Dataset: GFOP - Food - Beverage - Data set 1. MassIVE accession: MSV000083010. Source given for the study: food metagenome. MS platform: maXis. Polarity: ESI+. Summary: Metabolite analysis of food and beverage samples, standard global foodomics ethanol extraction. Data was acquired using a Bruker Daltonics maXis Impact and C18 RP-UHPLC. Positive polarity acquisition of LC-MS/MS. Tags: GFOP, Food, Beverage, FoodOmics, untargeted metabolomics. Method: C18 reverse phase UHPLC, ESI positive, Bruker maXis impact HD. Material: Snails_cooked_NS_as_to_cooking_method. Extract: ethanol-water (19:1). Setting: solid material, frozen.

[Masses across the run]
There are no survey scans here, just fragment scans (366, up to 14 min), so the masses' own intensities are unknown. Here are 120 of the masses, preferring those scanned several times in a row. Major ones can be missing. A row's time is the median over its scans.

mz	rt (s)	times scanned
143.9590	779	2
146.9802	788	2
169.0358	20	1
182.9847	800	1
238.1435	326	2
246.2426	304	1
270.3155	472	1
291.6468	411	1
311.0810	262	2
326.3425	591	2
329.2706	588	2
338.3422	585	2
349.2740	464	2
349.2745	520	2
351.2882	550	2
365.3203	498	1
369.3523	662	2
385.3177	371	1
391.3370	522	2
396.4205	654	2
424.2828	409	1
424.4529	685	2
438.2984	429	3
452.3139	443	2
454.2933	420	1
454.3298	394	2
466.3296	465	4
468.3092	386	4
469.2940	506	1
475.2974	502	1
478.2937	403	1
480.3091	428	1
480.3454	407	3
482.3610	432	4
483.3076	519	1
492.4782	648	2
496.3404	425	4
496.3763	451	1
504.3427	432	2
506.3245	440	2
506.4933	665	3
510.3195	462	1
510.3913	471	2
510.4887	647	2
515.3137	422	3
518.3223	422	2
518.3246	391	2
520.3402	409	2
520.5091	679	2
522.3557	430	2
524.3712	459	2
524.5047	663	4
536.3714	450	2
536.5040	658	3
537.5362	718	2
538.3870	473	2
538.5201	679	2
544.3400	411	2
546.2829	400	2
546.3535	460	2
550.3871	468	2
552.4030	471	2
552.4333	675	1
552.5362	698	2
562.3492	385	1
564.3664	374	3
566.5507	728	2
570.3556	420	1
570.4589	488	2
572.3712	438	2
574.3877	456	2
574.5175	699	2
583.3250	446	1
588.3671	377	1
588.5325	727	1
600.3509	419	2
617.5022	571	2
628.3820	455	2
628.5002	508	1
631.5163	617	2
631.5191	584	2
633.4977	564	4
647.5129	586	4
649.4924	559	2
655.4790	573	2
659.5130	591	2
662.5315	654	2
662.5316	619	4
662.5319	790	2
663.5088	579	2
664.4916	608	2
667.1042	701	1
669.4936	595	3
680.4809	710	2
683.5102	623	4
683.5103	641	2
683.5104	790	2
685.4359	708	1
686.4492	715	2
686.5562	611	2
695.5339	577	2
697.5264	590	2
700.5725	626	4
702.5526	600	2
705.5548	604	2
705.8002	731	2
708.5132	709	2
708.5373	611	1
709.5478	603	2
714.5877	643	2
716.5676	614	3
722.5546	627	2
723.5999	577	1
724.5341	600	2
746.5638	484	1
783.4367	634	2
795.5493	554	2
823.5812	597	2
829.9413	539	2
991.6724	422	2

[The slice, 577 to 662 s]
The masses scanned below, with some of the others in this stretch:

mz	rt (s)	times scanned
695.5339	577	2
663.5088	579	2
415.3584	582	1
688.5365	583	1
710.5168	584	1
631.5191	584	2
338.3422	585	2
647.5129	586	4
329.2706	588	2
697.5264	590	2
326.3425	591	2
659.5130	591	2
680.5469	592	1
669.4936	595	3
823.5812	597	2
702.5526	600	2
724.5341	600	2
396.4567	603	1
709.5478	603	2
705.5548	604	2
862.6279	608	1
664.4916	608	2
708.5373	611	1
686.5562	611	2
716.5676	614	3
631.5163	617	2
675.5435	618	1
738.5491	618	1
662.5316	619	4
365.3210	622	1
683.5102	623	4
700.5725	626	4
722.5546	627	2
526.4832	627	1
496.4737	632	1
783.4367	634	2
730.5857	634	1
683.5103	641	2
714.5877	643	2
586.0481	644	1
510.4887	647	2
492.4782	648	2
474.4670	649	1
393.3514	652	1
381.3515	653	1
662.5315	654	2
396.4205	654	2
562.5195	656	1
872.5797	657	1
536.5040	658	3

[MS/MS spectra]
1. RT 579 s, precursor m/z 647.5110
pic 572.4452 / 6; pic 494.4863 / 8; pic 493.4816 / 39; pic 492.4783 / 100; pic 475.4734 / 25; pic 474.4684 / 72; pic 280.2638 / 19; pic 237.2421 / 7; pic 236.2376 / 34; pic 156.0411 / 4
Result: Tentatively the lipid PE-Cer 33:1;O2 (C35H71N2O6P, [M+H]+). Confidence 0.69.
Annotated peaks:
- m/z 572.4452 C32H63NO5P+
- m/z 492.4783 C32H62NO2+
- m/z 474.4684 C32H60NO+
- m/z 280.2638 C18H34NO+
- m/z 236.2376 C16H30N+
- m/z 156.0411 C3H11NO4P+

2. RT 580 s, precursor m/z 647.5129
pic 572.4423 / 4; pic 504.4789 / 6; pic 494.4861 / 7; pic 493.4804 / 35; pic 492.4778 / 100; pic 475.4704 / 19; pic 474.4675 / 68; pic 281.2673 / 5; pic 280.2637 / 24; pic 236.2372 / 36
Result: Tentatively the lipid PE-Cer 33:1;O2 (C35H71N2O6P, [M+H]+). Confidence 0.69.
Annotated peaks:
- m/z 572.4423 C32H63NO5P+
- m/z 504.4789 C33H62NO2+
- m/z 492.4778 C32H62NO2+
- m/z 474.4675 C32H60NO+
- m/z 280.2637 C18H34NO+
- m/z 236.2372 C16H30N+

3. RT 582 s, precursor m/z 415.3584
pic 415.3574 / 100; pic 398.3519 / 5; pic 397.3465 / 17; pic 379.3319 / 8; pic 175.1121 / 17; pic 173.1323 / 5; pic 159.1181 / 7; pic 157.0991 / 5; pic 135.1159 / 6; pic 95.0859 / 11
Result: Ion formula C28H47O2+; adduct and structure open. Confidence 0.95. Likely class: Steroids and steroid derivatives.
Annotated peaks:
- m/z 415.3574 C28H47O2+ precursor
- m/z 397.3465 C28H45O+
- m/z 175.1121 C12H15O+
- m/z 173.1323 C13H17+
- m/z 95.0859 C7H11+
Possible structures for C28H46O2 [M+H]+ (probability):
- CC(C)CCCC(C)C1CCC2C3C(=O)C=C4C(C)(C)OCCC4(C)C3CCC12C, p=0.08
- CC(C)=C(C)CCC(C)C1C(O)CC2C3CC=C4CC(O)CCC4(C)C3CCC21C, p=0.07
- CCC(C)CCCC(C)C1CCC2C3C(O)C=C4CC(=O)CCC4(C)C3CCC12C, p=0.06
- CC(C)C(C)CCC(C)C1CCC2C3CC(=O)C4=CC(O)CCC4(C)C3CCC12C, p=0.03
- something else, p=0.76

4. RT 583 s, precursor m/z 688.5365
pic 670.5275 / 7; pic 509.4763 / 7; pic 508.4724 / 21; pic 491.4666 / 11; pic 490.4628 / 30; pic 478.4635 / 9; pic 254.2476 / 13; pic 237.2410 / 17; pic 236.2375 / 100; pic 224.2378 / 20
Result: Tentatively the lipid HexCer 32:1;O3 (C38H73NO9, [M+H]+). Confidence 0.68.
Annotated peaks:
- m/z 670.5275 C38H72NO8+
- m/z 508.4724 C32H62NO3+
- m/z 490.4628 C32H60NO2+
- m/z 478.4635 C31H60NO2+
- m/z 254.2476 C16H32NO+
- m/z 236.2375 C16H30N+
- m/z 224.2378 C15H30N+

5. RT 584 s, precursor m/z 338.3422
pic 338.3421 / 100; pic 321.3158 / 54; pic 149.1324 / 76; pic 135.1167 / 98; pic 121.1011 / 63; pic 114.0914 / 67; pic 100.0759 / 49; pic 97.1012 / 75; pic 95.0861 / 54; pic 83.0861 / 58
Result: FA 22:1 amide, C22H43NO, [M+H]+ (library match). The chain is known only by its carbons and double bonds. Belongs to fatty acid amide.
Annotated peaks:
- m/z 338.3421 C22H44NO+ precursor
- m/z 321.3158 C22H41O+
- m/z 149.1324 C11H17+
- m/z 135.1167 C10H15+
- m/z 121.1011 C9H13+
- m/z 114.0914 C6H12NO+
- m/z 100.0759 C5H10NO+
- m/z 97.1012 C7H13+
- m/z 95.0861 C7H11+
- m/z 83.0861 C6H11+

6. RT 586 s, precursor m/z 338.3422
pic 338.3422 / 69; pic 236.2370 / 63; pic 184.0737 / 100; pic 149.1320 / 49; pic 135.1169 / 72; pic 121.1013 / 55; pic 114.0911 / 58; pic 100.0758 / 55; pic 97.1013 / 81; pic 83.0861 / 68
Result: Fragments with one fitting formula: 135.1169 C10H15+, 121.1013 C9H13+, 114.0911 C6H12NO+, 100.0758 C5H10NO+, 97.1013 C7H13+, 83.0861 C6H11+.

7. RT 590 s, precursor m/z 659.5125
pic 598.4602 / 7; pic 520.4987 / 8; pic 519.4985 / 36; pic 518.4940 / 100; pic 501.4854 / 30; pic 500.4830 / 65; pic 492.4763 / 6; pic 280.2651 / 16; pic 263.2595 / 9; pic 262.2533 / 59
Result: Tentatively the lipid PE-Cer 34:2;O2 (C36H71N2O6P, [M+H]+). Confidence 0.67.
Annotated peaks:
- m/z 598.4602 C34H65NO5P+
- m/z 518.4940 C34H64NO2+
- m/z 500.4830 C34H62NO+
- m/z 492.4763 C32H62NO2+
- m/z 262.2533 C18H32N+

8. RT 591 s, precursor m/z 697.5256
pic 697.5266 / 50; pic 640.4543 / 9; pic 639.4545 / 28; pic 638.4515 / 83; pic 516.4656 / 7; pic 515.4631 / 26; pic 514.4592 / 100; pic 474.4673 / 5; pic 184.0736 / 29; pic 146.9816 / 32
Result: Likely formula C37H75N2O6P ([M+Na]+, ion C37H75N2NaO6P+). Confidence 0.98. Likely class: Sphingolipids.
Annotated peaks:
- m/z 697.5266 C37H75N2NaO6P+ precursor
- m/z 638.4515 C34H66NNaO6P+
- m/z 514.4592 C32H61NNaO2+
- m/z 474.4673 C32H60NO+
- m/z 146.9816 C2H5NaO4P+

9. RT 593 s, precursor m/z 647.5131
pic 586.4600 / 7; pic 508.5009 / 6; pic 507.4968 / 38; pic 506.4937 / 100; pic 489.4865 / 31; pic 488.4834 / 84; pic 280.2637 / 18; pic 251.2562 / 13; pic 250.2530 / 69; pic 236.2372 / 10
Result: Tentatively the lipid PE-Cer 33:1;O2 (C35H71N2O6P, [M+H]+). Confidence 0.58.
Annotated peaks:
- m/z 586.4600 C33H65NO5P+
- m/z 506.4937 C33H64NO2+
- m/z 488.4834 C33H62NO+
- m/z 280.2637 C18H34NO+
- m/z 250.2530 C17H32N+
- m/z 236.2372 C16H30N+

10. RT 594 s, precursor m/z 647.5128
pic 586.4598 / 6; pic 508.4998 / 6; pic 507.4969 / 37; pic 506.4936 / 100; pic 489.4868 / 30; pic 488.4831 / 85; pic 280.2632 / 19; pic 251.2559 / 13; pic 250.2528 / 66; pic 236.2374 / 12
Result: Tentatively the lipid PE-Cer 33:1;O2 (C35H71N2O6P, [M+H]+). Confidence 0.58.
Annotated peaks:
- m/z 586.4598 C33H65NO5P+
- m/z 506.4936 C33H64NO2+
- m/z 488.4831 C33H62NO+
- m/z 280.2632 C18H34NO+
- m/z 250.2528 C17H32N+
- m/z 236.2374 C16H30N+

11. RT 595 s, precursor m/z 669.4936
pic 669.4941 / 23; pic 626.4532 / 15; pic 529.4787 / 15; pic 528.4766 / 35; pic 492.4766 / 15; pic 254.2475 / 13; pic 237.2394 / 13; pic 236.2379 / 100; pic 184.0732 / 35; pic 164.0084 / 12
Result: Ion formula C35H71N2NaO6P+; adduct and structure open. Another ion of the same compound would help confirm this. Confidence 0.98.
Annotated peaks:
- m/z 669.4941 C35H71N2NaO6P+ precursor
- m/z 626.4532 C33H66NNaO6P+
- m/z 528.4766 C33H63NNaO2+
- m/z 254.2475 C16H32NO+
- m/z 236.2379 C16H30N+
- m/z 164.0084 C2H8NNaO4P+

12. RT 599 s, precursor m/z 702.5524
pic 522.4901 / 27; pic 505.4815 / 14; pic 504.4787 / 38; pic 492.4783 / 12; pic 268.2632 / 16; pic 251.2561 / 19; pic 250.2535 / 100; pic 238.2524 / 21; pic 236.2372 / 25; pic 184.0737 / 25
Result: Likely formula C39H75NO9 ([M+H]+, ion C39H76NO9+). Confidence 0.96.
Annotated peaks:
- m/z 522.4901 C33H64NO3+
- m/z 504.4787 C33H62NO2+
- m/z 492.4783 C32H62NO2+
- m/z 268.2632 C17H34NO+
- m/z 250.2535 C17H32N+
- m/z 238.2524 C16H32N+
- m/z 236.2372 C16H30N+

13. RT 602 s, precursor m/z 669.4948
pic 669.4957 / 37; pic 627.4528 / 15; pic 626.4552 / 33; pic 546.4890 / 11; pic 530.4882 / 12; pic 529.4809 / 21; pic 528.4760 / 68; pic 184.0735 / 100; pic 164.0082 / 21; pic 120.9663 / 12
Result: Ion formula probably C35H71N2NaO6P+. Another ion of the same compound would help confirm this. Confidence 0.71.
Annotated peaks:
- m/z 669.4957 C35H71N2NaO6P+ precursor
- m/z 528.4760 C33H63NNaO2+
- m/z 164.0082 C2H8NNaO4P+

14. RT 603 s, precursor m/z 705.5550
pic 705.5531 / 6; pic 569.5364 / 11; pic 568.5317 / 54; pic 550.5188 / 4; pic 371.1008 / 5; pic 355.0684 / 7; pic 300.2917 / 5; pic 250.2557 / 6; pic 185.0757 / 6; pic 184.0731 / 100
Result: Ion formula probably C38H78N2O7P+. Confidence 0.64.
Annotated peaks:
- m/z 705.5531 C38H78N2O7P+ precursor
- m/z 568.5317 C35H70NO4+

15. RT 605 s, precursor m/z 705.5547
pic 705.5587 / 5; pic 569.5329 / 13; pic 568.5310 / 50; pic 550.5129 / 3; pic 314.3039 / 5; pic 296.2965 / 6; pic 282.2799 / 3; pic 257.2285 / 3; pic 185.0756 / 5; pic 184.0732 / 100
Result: Ion formula probably C38H78N2O7P+. Confidence 0.64.
Annotated peaks:
- m/z 705.5587 C38H78N2O7P+ precursor
- m/z 568.5310 C35H70NO4+

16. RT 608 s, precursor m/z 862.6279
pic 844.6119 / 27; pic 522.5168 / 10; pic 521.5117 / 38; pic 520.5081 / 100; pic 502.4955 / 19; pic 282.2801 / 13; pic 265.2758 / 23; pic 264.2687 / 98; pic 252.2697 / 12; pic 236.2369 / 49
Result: Tentatively the lipid Hex2Cer 34:1;O2 (C46H87NO13, [M+H]+). Confidence 0.60.
Annotated peaks:
- m/z 844.6119 C46H86NO12+
- m/z 520.5081 C34H66NO2+
- m/z 282.2801 C18H36NO+
- m/z 264.2687 C18H34N+
- m/z 252.2697 C17H34N+
- m/z 236.2369 C16H30N+

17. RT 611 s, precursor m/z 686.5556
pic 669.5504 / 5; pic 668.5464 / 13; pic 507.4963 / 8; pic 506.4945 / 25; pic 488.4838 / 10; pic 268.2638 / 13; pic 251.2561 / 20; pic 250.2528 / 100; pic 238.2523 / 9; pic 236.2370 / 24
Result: Tentatively the lipid HexCer 33:1;O2 (C39H75NO8, [M+H]+). Confidence 0.55.
Annotated peaks:
- m/z 668.5464 C39H74NO7+
- m/z 506.4945 C33H64NO2+
- m/z 488.4838 C33H62NO+
- m/z 268.2638 C17H34NO+
- m/z 250.2528 C17H32N+
- m/z 238.2523 C16H32N+
- m/z 236.2370 C16H30N+

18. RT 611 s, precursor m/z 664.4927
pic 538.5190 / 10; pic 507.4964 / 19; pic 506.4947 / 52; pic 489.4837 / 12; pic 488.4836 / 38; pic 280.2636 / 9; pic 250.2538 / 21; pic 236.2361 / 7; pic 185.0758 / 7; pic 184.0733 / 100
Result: PC 27:0, C35H70NO8P, [M+H]+; phosphatidylcholine by its class-specific fragments.
Annotated peaks:
- m/z 538.5190 C34H68NO3+
- m/z 506.4947 C33H64NO2+
- m/z 488.4836 C33H62NO+
- m/z 280.2636 C18H34NO+
- m/z 250.2538 C17H32N+

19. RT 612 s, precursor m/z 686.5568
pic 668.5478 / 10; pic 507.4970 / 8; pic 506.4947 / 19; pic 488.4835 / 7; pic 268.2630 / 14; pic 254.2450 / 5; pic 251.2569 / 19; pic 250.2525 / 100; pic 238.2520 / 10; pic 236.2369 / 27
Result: Tentatively the lipid HexCer 33:1;O2 (C39H75NO8, [M+H]+). Confidence 0.55.
Annotated peaks:
- m/z 668.5478 C39H74NO7+
- m/z 506.4947 C33H64NO2+
- m/z 488.4835 C33H62NO+
- m/z 268.2630 C17H34NO+
- m/z 250.2525 C17H32N+
- m/z 236.2369 C16H30N+

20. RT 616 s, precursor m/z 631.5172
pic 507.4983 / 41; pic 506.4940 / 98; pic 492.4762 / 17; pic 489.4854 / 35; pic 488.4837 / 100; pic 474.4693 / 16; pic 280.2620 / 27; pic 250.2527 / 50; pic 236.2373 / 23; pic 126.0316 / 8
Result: Formula candidates: C37H67N4O4+ 0.11.

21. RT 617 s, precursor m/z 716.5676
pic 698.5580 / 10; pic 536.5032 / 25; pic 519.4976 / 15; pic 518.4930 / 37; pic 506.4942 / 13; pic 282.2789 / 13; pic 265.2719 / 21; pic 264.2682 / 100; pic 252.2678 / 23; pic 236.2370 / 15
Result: Likely formula C40H77NO9 ([M+H]+, ion C40H78NO9+). Confidence 0.99. Likely class: Sphingolipids.
Annotated peaks:
- m/z 698.5580 C40H76NO8+
- m/z 536.5032 C34H66NO3+
- m/z 518.4930 C34H64NO2+
- m/z 506.4942 C33H64NO2+
- m/z 282.2789 C18H36NO+
- m/z 264.2682 C18H34N+
- m/z 252.2678 C17H34N+
- m/z 236.2370 C16H30N+

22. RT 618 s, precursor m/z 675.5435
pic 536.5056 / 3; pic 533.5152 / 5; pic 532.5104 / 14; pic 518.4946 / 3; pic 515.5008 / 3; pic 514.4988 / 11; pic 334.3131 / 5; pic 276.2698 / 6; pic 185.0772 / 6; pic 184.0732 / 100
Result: sphingomyelin; SM 32:1;O2; C37H75N2O6P; [M+H]+. Sum composition; the individual chains are not resolved.
Annotated peaks:
- m/z 532.5104 C35H66NO2+
- m/z 514.4988 C35H64NO+

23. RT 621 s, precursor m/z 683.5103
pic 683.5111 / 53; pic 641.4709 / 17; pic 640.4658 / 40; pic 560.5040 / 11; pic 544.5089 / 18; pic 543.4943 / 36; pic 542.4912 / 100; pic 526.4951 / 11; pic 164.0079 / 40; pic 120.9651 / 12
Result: Likely formula C36H73N2O6P ([M+Na]+, ion C36H73N2NaO6P+). Confidence 0.94. Likely class: Organic phosphoric acids and derivatives.
Annotated peaks:
- m/z 683.5111 C36H73N2NaO6P+ precursor
- m/z 640.4658 C34H68NNaO6P+
- m/z 542.4912 C34H65NNaO2+
- m/z 526.4951 C34H65NNaO+
- m/z 164.0079 C2H8NNaO4P+

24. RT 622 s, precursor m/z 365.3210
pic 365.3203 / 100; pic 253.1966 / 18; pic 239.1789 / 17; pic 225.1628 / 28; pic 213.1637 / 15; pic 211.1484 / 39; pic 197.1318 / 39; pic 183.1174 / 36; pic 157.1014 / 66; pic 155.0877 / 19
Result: Ion formula C27H41+; adduct and structure open. Confidence 0.93. Likely class: Steroids and steroid derivatives.
Annotated peaks:
- m/z 365.3203 C27H41+ precursor
- m/z 239.1789 C18H23+
- m/z 213.1637 C16H21+
- m/z 211.1484 C16H19+
- m/z 197.1318 C15H17+
- m/z 183.1174 C14H15+
- m/z 157.1014 C12H13+

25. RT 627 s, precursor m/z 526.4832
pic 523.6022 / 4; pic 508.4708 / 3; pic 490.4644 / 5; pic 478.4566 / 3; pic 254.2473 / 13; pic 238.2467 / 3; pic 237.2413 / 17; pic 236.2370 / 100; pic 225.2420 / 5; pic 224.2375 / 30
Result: Ion formula C32H64NO4+; adduct and structure open. Confidence 1.00.
Annotated peaks:
- m/z 254.2473 C16H32NO+
- m/z 236.2370 C16H30N+
- m/z 224.2375 C15H30N+

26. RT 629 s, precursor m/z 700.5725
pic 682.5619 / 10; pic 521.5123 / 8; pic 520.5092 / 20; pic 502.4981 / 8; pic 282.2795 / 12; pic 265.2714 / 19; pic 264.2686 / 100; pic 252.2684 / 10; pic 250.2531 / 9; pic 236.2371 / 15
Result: The fragments point to hexosylceramide: HexCer 18:1;O2/16:0, C40H77NO8, [M+H]+. Double-bond positions are not determined.
Annotated peaks:
- m/z 682.5619 C40H76NO7+
- m/z 520.5092 C34H66NO2+
- m/z 502.4981 C34H64NO+
- m/z 282.2795 C18H36NO+
- m/z 264.2686 C18H34N+
- m/z 252.2684 C17H34N+
- m/z 250.2531 C17H32N+
- m/z 236.2371 C16H30N+

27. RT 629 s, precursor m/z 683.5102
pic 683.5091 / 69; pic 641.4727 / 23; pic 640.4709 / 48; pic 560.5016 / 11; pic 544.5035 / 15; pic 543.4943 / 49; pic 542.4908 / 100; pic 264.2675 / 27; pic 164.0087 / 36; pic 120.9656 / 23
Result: Likely formula C36H73N2O6P ([M+Na]+, ion C36H73N2NaO6P+).

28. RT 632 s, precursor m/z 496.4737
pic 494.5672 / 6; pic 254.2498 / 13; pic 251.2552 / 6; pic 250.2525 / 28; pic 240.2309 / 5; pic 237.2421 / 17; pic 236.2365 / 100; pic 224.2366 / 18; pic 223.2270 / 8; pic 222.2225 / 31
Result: Likely the lipid Cer 31:1;O2 (C31H61NO3, [M+H]+). Confidence 0.72.
Annotated peaks:
- m/z 250.2525 C17H32N+
- m/z 236.2365 C16H30N+
- m/z 224.2366 C15H30N+
- m/z 222.2225 C15H28N+

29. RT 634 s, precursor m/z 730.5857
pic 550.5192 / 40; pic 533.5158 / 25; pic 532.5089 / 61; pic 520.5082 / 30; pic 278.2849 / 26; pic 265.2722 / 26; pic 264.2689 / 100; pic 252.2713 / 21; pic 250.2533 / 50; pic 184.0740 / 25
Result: Likely the lipid HexCer 35:1;O3 (C41H79NO9, [M+H]+). Confidence 0.76.
Annotated peaks:
- m/z 550.5192 C35H68NO3+
- m/z 532.5089 C35H66NO2+
- m/z 520.5082 C34H66NO2+
- m/z 278.2849 C19H36N+
- m/z 264.2689 C18H34N+
- m/z 250.2533 C17H32N+

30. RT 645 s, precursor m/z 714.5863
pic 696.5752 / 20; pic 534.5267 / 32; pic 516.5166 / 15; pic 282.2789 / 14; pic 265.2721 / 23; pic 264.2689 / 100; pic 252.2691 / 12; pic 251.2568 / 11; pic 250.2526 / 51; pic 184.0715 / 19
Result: Lipid: HexCer 35:1;O2 (C41H79NO8, [M+H]+). Sum composition; the individual chains are not resolved.
Annotated peaks:
- m/z 696.5752 C41H78NO7+
- m/z 534.5267 C35H68NO2+
- m/z 282.2789 C18H36NO+
- m/z 264.2689 C18H34N+
- m/z 252.2691 C17H34N+
- m/z 250.2526 C17H32N+

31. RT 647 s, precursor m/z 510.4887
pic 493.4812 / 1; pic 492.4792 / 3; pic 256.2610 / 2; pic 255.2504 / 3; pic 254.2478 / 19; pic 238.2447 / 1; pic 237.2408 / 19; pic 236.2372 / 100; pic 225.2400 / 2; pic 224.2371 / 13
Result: Likely the lipid Cer 32:1;O2 (C32H63NO3, [M+H]+). Confidence 0.84.
Annotated peaks:
- m/z 254.2478 C16H32NO+
- m/z 236.2372 C16H30N+
- m/z 224.2371 C15H30N+

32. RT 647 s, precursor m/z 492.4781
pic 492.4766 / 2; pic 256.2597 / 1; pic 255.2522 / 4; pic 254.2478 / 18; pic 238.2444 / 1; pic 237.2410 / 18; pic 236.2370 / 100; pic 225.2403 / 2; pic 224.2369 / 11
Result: Comes out with scan 31, and together they fit one molecule, C32H63NO3, as [M+H]+ there and [M+H-H2O]+ here. Tentatively the lipid Cer 32:1;O2 (C32H63NO3, [M+H-H2O]+). Confidence 0.67.
Annotated peaks:
- m/z 492.4766 C32H62NO2+ precursor
- m/z 254.2478 C16H32NO+
- m/z 236.2370 C16H30N+
- m/z 224.2369 C15H30N+

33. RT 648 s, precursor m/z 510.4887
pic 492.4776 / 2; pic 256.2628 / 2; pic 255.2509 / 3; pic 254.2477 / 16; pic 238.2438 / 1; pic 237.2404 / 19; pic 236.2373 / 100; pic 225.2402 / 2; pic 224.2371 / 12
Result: Likely the lipid Cer 32:1;O2 (C32H63NO3, [M+H]+). Confidence 0.84.
Annotated peaks:
- m/z 254.2477 C16H32NO+
- m/z 236.2373 C16H30N+
- m/z 224.2371 C15H30N+

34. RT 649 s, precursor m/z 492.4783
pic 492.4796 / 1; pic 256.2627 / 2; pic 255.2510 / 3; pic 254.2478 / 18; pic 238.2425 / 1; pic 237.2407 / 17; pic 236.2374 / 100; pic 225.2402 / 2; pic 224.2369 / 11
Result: Elutes with scan 31, and together they fit one molecule, C32H63NO3, as [M+H]+ there and [M+H-H2O]+ here. Tentatively the lipid Cer 32:1;O2 (C32H63NO3, [M+H-H2O]+). Confidence 0.67.
Annotated peaks:
- m/z 492.4796 C32H62NO2+ precursor
- m/z 254.2478 C16H32NO+
- m/z 236.2374 C16H30N+
- m/z 224.2369 C15H30N+

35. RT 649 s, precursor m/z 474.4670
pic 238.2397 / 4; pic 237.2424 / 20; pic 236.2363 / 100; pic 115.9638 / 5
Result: Ion formula probably C32H60NO+.

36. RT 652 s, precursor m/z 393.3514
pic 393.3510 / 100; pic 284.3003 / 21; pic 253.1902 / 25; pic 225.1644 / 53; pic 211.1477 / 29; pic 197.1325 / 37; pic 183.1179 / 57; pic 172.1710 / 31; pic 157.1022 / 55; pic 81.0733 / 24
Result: Ion formula probably C29H45+.

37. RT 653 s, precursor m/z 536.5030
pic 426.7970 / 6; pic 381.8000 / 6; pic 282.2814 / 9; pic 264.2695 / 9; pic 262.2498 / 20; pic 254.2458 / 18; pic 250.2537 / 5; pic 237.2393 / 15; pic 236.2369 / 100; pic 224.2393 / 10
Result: Likely formula C34H65NO3 ([M+H]+, ion C34H66NO3+). A better scan would help confirm this. Confidence 0.90.
Annotated peaks:
- m/z 264.2695 C18H34N+
- m/z 250.2537 C17H32N+
- m/z 236.2369 C16H30N+

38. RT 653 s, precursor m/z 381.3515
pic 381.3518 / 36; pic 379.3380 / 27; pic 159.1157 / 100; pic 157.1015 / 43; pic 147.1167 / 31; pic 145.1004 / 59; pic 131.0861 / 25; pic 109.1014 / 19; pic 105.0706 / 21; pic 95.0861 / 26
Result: Ion formula C28H45+; adduct and structure open. Confidence 0.97. Likely class: Steroids and steroid derivatives.
Annotated peaks:
- m/z 381.3518 C28H45+ precursor
- m/z 157.1015 C12H13+
- m/z 147.1167 C11H15+
- m/z 145.1004 C11H13+
- m/z 131.0861 C10H11+
- m/z 109.1014 C8H13+
- m/z 105.0706 C8H9+
- m/z 95.0861 C7H11+

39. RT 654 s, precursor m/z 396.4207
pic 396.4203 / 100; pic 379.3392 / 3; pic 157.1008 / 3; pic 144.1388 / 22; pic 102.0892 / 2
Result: Ion formula probably C26H54NO+. Confidence 0.90.
Annotated peaks:
- m/z 396.4203 C26H54NO+ precursor
- m/z 144.1388 C8H18NO+
Possible structures (probability):
- N-octadecyloctanamide, CCCCCCCCCCCCCCCCCCNC(=O)CCCCCCC as [M+H]+, p=0.43
- 2,4-diethyl-4-octadecylmorpholin-4-ium, CCCCCCCCCCCCCCCCCC[N+]1(CC)CCOC(CC)C1 as [M]+, p=0.03
- something else, p=0.54

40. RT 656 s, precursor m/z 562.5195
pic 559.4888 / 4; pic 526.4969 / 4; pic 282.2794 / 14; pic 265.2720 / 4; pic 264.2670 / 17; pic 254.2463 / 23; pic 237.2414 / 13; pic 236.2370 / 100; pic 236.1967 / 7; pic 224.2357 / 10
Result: Tentatively the lipid Cer 36:3;O2 (C36H67NO3, [M+H]+). A better scan would help confirm this. Confidence 0.53.
Annotated peaks:
- m/z 526.4969 C36H64NO+
- m/z 282.2794 C18H36NO+
- m/z 236.2370 C16H30N+

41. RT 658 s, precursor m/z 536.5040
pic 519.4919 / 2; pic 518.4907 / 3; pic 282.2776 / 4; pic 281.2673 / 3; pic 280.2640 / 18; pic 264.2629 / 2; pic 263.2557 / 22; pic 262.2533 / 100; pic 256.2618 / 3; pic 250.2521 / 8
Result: Tentatively the lipid Cer 34:2;O2 (C34H65NO3, [M+H]+). Another ion of the same compound would help confirm this. Confidence 0.58.
Annotated peaks:
- m/z 280.2640 C18H34NO+
- m/z 262.2533 C18H32N+
- m/z 250.2521 C17H32N+

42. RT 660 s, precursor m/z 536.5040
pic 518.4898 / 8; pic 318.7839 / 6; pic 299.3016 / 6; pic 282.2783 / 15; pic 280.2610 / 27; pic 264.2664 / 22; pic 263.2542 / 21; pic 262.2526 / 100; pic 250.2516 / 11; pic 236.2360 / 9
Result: Tentatively the lipid Cer 34:2;O2 (C34H65NO3, [M+H]+). Another ion of the same compound would help confirm this. Confidence 0.56.
Annotated peaks:
- m/z 282.2783 C18H36NO+
- m/z 262.2526 C18H32N+

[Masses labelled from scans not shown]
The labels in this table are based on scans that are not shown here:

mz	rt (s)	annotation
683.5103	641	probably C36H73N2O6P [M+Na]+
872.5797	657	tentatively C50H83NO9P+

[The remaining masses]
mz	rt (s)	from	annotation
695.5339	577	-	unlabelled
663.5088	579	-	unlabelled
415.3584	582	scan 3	C28H47O2+
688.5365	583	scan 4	tentatively HexCer 32:1;O3, C38H73NO9 [M+H]+
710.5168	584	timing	probably [M+Na]+ of the molecule that gives 688.5365 (tentatively HexCer 32:1;O3)
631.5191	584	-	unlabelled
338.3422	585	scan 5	putatively FA 22:1 amide, C22H43NO [M+H]+, usually a lab contaminant
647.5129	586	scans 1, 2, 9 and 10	tentatively PE-Cer 33:1;O2, C35H71N2O6P [M+H]+
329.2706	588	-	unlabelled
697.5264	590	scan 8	probably C37H75N2O6P [M+Na]+
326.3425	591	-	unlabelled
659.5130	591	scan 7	tentatively PE-Cer 34:2;O2, C36H71N2O6P [M+H]+
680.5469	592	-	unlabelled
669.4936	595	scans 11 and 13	probably C35H71N2NaO6P+
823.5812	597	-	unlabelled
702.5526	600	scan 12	probably C39H75NO9 [M+H]+
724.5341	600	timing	probably [M+Na]+ of the molecule that gives 702.5526 (C39H75NO9)
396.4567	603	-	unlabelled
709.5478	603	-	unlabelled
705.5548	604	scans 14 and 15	tentatively C38H78N2O7P+
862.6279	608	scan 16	tentatively Hex2Cer 34:1;O2, C46H87NO13 [M+H]+
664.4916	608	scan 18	PC 27:0, C35H70NO8P [M+H]+
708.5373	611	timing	probably [M+Na]+ of the molecule that gives 686.5562 (tentatively HexCer 33:1;O2)
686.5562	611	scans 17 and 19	tentatively HexCer 33:1;O2, C39H75NO8 [M+H]+
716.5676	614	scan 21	probably C40H77NO9 [M+H]+
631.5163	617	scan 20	unlabelled
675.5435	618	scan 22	SM 32:1;O2, C37H75N2O6P [M+H]+
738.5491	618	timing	probably [M+Na]+ of the molecule that gives 716.5676 (C40H77NO9)
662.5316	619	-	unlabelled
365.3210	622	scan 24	C27H41+
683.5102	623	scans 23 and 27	probably C36H73N2O6P [M+Na]+
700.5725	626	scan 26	HexCer 18:1;O2/16:0, C40H77NO8 [M+H]+
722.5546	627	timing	probably [M+Na]+ of the molecule that gives 700.5725 (HexCer 18:1;O2/16:0)
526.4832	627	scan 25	C32H64NO4+
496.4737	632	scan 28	likely Cer 31:1;O2, C31H61NO3 [M+H]+
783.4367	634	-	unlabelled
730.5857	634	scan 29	likely HexCer 35:1;O3, C41H79NO9 [M+H]+
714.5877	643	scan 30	HexCer 35:1;O2, C41H79NO8 [M+H]+
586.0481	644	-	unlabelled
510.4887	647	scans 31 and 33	likely Cer 32:1;O2, C32H63NO3 [M+H]+
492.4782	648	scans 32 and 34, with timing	probably [M+H-H2O]+ of the molecule that gives 510.4887 (likely Cer 32:1;O2)
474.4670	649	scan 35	tentatively C32H60NO+
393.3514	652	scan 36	tentatively C29H45+
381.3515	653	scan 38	C28H45+
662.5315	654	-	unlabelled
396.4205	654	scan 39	tentatively C26H54NO+
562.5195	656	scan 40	tentatively Cer 36:3;O2, C36H67NO3 [M+H]+
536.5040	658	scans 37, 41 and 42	tentatively Cer 34:2;O2, C34H65NO3 [M+H]+

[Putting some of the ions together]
- At 583 s, 2 masses probably come from one molecule, tentatively HexCer 32:1;O3 (C38H73NO9): 688.5365 [M+H]+ and 710.5168 [M+Na]+.
- At 600 s, 2 masses probably come from one molecule, C39H75NO9: 702.5526 [M+H]+ and 724.5341 [M+Na]+.
- At 611 s, 2 masses probably come from one molecule, tentatively HexCer 33:1;O2 (C39H75NO8): 686.5562 [M+H]+ and 708.5373 [M+Na]+.
- At 614 s, 2 masses probably come from one molecule, C40H77NO9: 716.5676 [M+H]+ and 738.5491 [M+Na]+.
- At 626 s, 2 masses probably come from one molecule, HexCer 18:1;O2/16:0 (C40H77NO8): 700.5725 [M+H]+ and 722.5546 [M+Na]+.
- At 647 s, 2 masses probably come from one molecule, likely Cer 32:1;O2 (C32H63NO3): 510.4887 [M+H]+ and 492.4782 [M+H-H2O]+.